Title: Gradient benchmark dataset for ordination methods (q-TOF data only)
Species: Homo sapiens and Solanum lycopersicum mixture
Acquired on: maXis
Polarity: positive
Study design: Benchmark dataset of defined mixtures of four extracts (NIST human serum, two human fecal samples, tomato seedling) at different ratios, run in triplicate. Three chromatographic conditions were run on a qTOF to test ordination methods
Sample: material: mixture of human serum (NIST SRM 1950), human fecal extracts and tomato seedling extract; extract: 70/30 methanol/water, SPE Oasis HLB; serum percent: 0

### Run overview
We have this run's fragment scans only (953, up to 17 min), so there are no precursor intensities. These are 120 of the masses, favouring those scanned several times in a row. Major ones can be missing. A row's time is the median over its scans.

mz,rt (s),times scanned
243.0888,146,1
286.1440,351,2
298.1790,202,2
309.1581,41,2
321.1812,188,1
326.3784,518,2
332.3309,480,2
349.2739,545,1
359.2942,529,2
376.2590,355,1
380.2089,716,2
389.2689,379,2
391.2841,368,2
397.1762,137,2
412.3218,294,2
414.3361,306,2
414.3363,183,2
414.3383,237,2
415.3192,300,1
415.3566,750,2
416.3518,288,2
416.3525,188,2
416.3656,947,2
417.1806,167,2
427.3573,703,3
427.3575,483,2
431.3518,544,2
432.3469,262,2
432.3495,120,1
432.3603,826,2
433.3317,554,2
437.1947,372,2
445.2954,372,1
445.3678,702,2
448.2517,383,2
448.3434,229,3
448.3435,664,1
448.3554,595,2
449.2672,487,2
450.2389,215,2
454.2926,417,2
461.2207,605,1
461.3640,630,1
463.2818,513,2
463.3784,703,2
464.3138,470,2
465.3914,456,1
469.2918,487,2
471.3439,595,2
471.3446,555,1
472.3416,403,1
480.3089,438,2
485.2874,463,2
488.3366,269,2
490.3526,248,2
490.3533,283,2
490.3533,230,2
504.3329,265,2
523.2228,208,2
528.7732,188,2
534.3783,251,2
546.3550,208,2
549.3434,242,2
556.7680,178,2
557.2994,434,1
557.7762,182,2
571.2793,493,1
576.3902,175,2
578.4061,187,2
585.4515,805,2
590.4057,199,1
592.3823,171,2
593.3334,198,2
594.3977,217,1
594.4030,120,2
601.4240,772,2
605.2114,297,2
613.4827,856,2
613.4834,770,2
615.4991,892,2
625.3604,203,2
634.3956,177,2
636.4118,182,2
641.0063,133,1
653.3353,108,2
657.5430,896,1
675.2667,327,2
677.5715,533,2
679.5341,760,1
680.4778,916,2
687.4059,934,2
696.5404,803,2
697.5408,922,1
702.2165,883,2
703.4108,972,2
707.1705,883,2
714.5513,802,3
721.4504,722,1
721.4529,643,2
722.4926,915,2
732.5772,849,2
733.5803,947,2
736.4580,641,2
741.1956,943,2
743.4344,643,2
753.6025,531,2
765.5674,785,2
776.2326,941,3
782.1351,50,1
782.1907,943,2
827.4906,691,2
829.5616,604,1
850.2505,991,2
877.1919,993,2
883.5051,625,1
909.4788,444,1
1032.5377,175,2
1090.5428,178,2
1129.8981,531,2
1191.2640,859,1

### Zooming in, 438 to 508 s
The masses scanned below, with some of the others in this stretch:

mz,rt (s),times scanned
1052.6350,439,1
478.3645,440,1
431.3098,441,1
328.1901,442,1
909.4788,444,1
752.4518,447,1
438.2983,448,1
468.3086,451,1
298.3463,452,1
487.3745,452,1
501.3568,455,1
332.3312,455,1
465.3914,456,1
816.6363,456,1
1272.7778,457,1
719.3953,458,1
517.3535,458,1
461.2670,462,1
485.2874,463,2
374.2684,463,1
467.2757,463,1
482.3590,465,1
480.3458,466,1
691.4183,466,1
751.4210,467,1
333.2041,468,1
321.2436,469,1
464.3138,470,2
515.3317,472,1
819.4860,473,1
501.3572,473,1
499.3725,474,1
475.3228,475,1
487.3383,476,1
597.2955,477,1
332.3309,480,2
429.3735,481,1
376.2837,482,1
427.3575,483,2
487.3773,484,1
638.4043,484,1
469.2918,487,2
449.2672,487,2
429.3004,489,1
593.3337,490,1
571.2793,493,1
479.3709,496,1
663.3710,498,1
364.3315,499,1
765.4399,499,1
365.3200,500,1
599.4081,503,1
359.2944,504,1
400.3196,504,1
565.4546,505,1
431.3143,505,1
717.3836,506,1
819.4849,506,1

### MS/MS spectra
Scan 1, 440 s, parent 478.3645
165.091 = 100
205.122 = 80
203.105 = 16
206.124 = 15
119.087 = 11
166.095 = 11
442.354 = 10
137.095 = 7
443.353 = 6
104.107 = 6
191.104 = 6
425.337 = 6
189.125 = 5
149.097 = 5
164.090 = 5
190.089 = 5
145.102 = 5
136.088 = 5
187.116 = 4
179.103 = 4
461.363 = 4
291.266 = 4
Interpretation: Fragments with one fitting formula: 104.107 C5H14NO+. Candidate ion formulas, none certain: C27H48N3O4+ 0.11. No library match.

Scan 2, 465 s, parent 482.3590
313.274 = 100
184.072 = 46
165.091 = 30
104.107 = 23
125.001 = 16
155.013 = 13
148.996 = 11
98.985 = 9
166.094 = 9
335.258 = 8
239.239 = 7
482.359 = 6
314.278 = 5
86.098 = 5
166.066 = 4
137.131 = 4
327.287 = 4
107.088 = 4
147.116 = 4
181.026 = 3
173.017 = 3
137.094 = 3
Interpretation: Peaks explained: 313.274 C19H37O3+, 184.072 C5H15NO4P+, 165.091 C10H13O2+, 125.001 C2H6O4P+, 104.107 C5H14NO+, 98.985 H4O4P+. A weak lead: PC O-16:0, C24H52NO6P, [M+H]+. Estimated probability 0.63.

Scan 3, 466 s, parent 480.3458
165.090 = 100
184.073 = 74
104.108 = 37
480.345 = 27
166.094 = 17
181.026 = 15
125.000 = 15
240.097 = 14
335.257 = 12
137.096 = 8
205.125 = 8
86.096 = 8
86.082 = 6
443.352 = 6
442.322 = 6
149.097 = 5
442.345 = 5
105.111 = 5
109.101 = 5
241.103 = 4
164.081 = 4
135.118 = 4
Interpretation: Ion formula probably C24H51NO6P+. This scan alone may not settle the call. Estimated probability 0.80.

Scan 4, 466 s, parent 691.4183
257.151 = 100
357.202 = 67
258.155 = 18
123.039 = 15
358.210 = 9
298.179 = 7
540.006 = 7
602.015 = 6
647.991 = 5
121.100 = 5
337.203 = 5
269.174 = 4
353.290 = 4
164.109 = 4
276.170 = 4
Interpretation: Fragments: 357.202 C20H30NaO4+, 257.151 C15H22NaO2+, 121.100 C9H13+. Ion formula probably C40H60NaO8+. Estimated probability 0.82. Likely class: Prenol lipids.

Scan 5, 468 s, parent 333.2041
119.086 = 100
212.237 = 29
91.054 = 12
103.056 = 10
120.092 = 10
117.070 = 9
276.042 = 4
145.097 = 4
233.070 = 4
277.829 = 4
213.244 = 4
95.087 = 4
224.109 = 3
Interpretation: Assigned ions: 119.086 C9H11+, 117.070 C9H9+, 91.054 C7H7+. Ion C18H30NaO4+, likely [M+Na]+ of C18H30O4; structure open. Estimated probability 0.88.

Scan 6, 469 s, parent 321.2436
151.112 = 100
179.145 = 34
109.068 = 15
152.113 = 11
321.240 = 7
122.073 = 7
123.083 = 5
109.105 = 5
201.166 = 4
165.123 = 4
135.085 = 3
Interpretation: The ion is C20H33O3+. This scan alone may not settle the call. Estimated probability 0.95.

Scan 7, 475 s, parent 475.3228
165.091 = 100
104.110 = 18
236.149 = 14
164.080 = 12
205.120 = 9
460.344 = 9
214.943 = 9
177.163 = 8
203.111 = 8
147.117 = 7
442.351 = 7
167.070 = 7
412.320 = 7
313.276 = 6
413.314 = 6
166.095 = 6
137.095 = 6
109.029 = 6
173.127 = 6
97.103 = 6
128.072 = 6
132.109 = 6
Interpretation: Fragments with one fitting formula: 165.091 C10H13O2+, 147.117 C11H15+, 109.029 C6H5O2+. No confident formula. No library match.

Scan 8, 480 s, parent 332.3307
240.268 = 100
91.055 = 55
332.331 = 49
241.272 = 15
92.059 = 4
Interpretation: [M]+ of C23H42N; a weak lead is dodecyl-[(4-ethylphenyl)methyl]-dimethylazanium, CCCCCCCCCCCC[N+](C)(C)Cc1ccc(CC)cc1 or something close to it. This scan alone may not settle the call. Estimated probability 0.54.

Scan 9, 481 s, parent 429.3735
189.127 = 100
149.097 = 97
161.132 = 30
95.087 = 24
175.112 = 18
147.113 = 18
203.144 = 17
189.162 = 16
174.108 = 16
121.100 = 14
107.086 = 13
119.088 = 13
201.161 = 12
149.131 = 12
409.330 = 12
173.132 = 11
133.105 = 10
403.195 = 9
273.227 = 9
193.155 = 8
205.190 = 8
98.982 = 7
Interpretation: Fragments: 203.144 C14H19O+, 189.127 C13H17O+, 175.112 C12H15O+, 161.132 C12H17+, 149.097 C10H13O+, 107.086 C8H11+. Ion formula probably C29H49O2+. Estimated probability 0.82.

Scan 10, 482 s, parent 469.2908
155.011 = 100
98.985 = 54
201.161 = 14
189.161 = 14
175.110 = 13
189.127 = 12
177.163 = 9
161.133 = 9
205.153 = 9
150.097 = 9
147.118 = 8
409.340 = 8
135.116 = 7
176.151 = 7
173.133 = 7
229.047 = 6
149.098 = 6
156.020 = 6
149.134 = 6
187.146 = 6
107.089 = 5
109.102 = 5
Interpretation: A weak lead: LPG O-16:1, C22H45O8P, [M+H]+. This scan alone may not settle the call. Estimated probability 0.70.

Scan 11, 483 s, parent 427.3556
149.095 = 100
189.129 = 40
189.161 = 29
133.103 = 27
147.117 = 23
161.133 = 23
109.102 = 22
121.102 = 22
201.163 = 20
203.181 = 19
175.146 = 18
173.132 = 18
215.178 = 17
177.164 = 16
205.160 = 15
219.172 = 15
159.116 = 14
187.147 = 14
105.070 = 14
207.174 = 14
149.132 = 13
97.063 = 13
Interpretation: Ion formula probably C29H47O2+. This scan alone may not settle the call.

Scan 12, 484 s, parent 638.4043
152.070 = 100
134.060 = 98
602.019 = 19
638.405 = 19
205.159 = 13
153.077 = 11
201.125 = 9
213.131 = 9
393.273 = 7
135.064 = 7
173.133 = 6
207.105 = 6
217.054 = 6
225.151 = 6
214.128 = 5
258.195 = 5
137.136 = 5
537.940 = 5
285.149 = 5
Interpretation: Peaks explained: 152.070 C8H10NO2+, 134.060 C8H8NO+. [M+H]+ of C38H55NO7; a weak lead is CNc1ccccc1C(=O)OC1CC2(C)C(O)CC3(C)C(C(=O)CC4C5(C)CCC(O)C(C)(CO)C5CCC43C)C2CC1(C)C=O or something close to it. Estimated probability 0.52. Likely class: Prenol lipids.
Structure candidates for C38H55NO7 [M+H]+, most likely first: CNc1ccccc1C(=O)OC1CC2(C)C(O)CC3(C)C(C(=O)CC4C5(C)CCC(O)C(C)(CO)C5CCC43C)C2CC1(C)C=O: 0.25; CNc1ccccc1C(=O)OC1CC2(C)C(O)CC3(C)C4(C)CCC5C(C)(CO)C(O)CCC5(C)C4CC4OC43C2CC1(C)C=O: 0.18; something else: 0.57

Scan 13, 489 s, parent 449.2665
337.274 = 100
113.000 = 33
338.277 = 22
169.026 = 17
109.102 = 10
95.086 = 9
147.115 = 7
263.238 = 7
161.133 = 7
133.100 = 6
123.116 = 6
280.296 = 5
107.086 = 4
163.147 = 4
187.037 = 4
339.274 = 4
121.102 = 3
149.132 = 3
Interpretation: Peaks explained: 337.274 C21H37O3+, 263.238 C18H31O+, 169.026 C4H10O5P+, 113.000 CH6O4P+, 109.102 C8H13+, 95.086 C7H11+. [M+H]+ of C22H41O7P; a weak lead is CCCCCC=CCC=CCCCCCCCC(=O)OCC(O)COP(=O)(O)OC or something close to it. Estimated probability 0.52.
Structure candidates for C22H41O7P [M+H]+, most likely first: CCCCCC=CCC=CCCCCCCCC(=O)OCC(O)COP(=O)(O)OC: 0.28; CCCCCC=CCC=CCCCCCCCC(=O)OC(CO)COP(=O)(O)OC (in silico): 0.05; something else: 0.67

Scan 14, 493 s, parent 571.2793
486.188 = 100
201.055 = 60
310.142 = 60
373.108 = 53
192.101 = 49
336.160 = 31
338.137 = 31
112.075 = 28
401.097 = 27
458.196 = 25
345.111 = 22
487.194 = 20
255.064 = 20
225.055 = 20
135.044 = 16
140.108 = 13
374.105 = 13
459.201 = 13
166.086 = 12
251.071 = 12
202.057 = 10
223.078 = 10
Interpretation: The ion is C34H39N2O6+. Estimated probability 0.98.

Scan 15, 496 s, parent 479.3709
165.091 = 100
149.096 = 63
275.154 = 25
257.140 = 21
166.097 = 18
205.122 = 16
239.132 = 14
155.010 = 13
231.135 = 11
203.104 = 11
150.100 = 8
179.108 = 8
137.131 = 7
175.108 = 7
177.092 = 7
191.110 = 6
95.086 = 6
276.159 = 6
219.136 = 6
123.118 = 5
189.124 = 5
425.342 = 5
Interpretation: Fragments: 165.091 C10H13O2+, 149.096 C10H13O+. Ion C29H51O5+, likely [M+H]+ of C29H50O5; structure open. Estimated probability 0.75.
Structure candidates for C29H50O5 [M+H]+, most likely first: Cc1c(C)c2c(c(C)c1O)CCC(C)(CCCC(C)CCCC(C)(O)CCC(O)C(C)(C)O)O2: 0.41; Cc1c(C)c2c(c(C)c1O)CCC(C)(CCCC(CO)CCCC(CO)CCCC(C)CO)O2: 0.14; CCC(O)C(O)CCC(C)(O)CCCC(C)CCCC1(C)CCc2c(C)c(O)c(C)c(C)c2O1: 0.06; something else: 0.39

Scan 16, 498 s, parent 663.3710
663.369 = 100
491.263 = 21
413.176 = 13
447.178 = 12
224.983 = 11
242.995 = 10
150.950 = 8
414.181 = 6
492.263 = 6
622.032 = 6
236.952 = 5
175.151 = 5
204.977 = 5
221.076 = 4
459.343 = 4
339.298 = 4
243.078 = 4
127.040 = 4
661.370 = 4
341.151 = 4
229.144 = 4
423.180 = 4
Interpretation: Ion formula probably C34H56NaO11+. This spectrum alone may not be enough to confirm it.

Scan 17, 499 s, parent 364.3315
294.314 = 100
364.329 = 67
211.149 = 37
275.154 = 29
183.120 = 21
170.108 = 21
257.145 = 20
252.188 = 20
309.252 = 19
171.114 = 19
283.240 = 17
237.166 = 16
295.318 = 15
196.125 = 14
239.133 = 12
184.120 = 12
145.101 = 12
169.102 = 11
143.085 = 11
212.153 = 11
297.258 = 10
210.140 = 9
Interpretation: Fragments with one fitting formula: 145.101 C11H13+. No confident formula. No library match.

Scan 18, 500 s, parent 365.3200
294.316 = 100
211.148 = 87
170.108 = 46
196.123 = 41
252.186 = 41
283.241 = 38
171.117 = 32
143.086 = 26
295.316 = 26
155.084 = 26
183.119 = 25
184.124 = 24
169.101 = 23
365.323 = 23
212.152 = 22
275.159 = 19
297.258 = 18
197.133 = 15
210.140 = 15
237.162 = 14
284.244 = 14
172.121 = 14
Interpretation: Mass differences fit C5H8 to 297.258. Ion formula probably C27H41+. This scan alone may not settle the call. Estimated probability 0.73.

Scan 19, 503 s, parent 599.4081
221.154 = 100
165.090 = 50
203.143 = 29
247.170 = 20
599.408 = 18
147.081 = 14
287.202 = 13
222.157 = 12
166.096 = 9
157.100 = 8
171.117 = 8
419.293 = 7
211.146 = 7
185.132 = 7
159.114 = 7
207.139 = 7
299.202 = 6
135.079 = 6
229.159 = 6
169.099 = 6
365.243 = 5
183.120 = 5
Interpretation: Ion formula probably C40H55O4+. Estimated probability 0.76. Likely class: Prenol lipids.

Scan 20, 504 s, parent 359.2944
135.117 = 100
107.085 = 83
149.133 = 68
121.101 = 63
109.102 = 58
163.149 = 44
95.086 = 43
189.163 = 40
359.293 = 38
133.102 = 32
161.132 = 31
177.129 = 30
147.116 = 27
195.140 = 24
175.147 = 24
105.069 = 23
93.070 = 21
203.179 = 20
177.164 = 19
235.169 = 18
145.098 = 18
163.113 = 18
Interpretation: Fragments: 149.133 C11H17+, 135.117 C10H15+, 121.101 C9H13+, 107.085 C8H11+. [M+H-H2O]+ of C24H40O3; a weak lead is Lithocholic acid, CC(CCC(=O)O)C1CCC2C3CCC4CC(O)CCC4(C)C3CCC12C or something close to it. Estimated probability 0.54.
Structure candidates for C24H40O3 [M+H-H2O]+, most likely first: Lithocholic acid, CC(CCC(=O)O)C1CCC2C3CCC4CC(O)CCC4(C)C3CCC12C: 0.48; CC(CCC(=O)O)C1CCC2C3CCC4CCCC(O)C4(C)C3CCC12C: 0.04; CC(CCC1CCC2C3CCC4CC(O)CCC4(C)C3CCC12C)C(=O)O: 0.03; something else: 0.45

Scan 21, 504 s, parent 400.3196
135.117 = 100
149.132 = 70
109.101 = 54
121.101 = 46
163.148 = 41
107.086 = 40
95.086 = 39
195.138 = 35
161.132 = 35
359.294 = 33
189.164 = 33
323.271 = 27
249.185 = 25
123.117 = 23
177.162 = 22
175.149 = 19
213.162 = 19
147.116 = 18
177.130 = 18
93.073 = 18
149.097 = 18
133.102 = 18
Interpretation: The ion is C26H42NO2+. This scan alone may not settle the call. Estimated probability 0.91.

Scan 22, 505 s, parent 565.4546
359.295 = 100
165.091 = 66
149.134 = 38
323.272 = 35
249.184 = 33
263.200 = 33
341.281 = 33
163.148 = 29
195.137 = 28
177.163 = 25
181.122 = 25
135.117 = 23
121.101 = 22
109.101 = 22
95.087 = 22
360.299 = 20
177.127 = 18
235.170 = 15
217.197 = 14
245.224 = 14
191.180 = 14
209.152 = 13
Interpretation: Fragments with one fitting formula: 165.091 C10H13O2+, 163.148 C12H19+, 135.117 C10H15+, 121.101 C9H13+, 109.101 C8H13+. No confident formula. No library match.

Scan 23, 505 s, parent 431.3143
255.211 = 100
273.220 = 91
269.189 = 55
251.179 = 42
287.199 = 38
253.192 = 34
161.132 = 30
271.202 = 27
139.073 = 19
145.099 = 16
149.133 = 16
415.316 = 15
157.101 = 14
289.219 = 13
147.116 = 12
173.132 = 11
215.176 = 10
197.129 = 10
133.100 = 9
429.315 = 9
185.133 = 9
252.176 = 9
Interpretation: Fragments: 287.199 C19H27O2+, 269.189 C19H25O+, 255.211 C19H27+. Ion formula probably C27H43O4+.

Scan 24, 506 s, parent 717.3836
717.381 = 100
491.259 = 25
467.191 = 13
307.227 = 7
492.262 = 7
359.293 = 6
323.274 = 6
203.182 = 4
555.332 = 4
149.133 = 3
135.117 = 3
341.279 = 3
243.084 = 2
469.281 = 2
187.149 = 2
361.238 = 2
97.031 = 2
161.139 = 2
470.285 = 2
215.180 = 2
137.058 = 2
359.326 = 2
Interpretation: Mass differences fit C6H10O5 to 555.332. Fragments with one fitting formula: 149.133 C11H17+, 135.117 C10H15+. No confident formula. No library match.

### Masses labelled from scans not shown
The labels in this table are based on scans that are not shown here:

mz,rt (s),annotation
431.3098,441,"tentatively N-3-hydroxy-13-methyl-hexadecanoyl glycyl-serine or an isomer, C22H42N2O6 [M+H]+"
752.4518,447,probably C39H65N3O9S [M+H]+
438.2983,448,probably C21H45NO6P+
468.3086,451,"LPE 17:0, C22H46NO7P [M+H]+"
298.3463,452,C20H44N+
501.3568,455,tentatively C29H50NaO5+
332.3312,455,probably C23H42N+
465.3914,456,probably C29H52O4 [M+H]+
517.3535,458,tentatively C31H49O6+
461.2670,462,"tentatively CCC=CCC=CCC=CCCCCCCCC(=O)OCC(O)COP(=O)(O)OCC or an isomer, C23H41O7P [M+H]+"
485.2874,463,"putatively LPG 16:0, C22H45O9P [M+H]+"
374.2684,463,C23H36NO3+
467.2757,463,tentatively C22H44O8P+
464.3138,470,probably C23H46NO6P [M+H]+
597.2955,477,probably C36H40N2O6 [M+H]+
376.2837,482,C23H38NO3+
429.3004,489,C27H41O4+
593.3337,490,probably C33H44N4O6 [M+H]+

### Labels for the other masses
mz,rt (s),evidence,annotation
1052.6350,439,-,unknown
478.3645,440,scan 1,unknown
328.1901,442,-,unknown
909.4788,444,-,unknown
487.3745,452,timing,probably [M+Na]+ of the molecule that gives 465.3914 (C29H52O4)
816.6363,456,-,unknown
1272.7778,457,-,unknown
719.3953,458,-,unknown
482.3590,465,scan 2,"tentatively PC O-16:0, C24H52NO6P [M+H]+"
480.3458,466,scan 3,tentatively C24H51NO6P+
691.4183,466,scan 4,tentatively C40H60NaO8+
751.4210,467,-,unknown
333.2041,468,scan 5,probably C18H30O4 [M+Na]+
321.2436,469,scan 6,probably C20H33O3+
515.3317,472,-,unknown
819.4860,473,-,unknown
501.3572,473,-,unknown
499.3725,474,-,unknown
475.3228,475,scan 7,unknown
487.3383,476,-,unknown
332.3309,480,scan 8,"tentatively dodecyl-[(4-ethylphenyl)methyl]-dimethylazanium or an isomer, C23H42N [M]+, usually a lab contaminant"
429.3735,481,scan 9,tentatively C29H49O2+
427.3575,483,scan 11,tentatively C29H47O2+
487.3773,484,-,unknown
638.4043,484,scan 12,"tentatively CNc1ccccc1C(=O)OC1CC2(C)C(O)CC3(C)C(C(=O)CC4C5(C)CCC(O)C(C)(CO)C5CCC43C)C2CC1(C)C=O or an isomer, C38H55NO7 [M+H]+"
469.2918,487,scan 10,"tentatively LPG O-16:1, C22H45O8P [M+H]+"
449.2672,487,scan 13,"tentatively CCCCCC=CCC=CCCCCCCCC(=O)OCC(O)COP(=O)(O)OC or an isomer, C22H41O7P [M+H]+"
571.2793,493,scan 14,C34H39N2O6+
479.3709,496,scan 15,probably C29H50O5 [M+H]+
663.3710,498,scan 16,tentatively C34H56NaO11+
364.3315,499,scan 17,unknown
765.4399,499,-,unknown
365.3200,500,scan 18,tentatively C27H41+
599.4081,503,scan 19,tentatively C40H55O4+
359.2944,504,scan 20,"tentatively Lithocholic acid or an isomer, C24H40O3 [M+H-H2O]+"
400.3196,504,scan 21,probably C26H42NO2+
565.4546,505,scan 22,unknown
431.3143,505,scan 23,tentatively C27H43O4+
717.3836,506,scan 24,unknown
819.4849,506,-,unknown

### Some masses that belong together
- At 456 s, 2 masses probably come from one molecule, C29H52O4: 465.3914 [M+H]+ and 487.3745 [M+Na]+.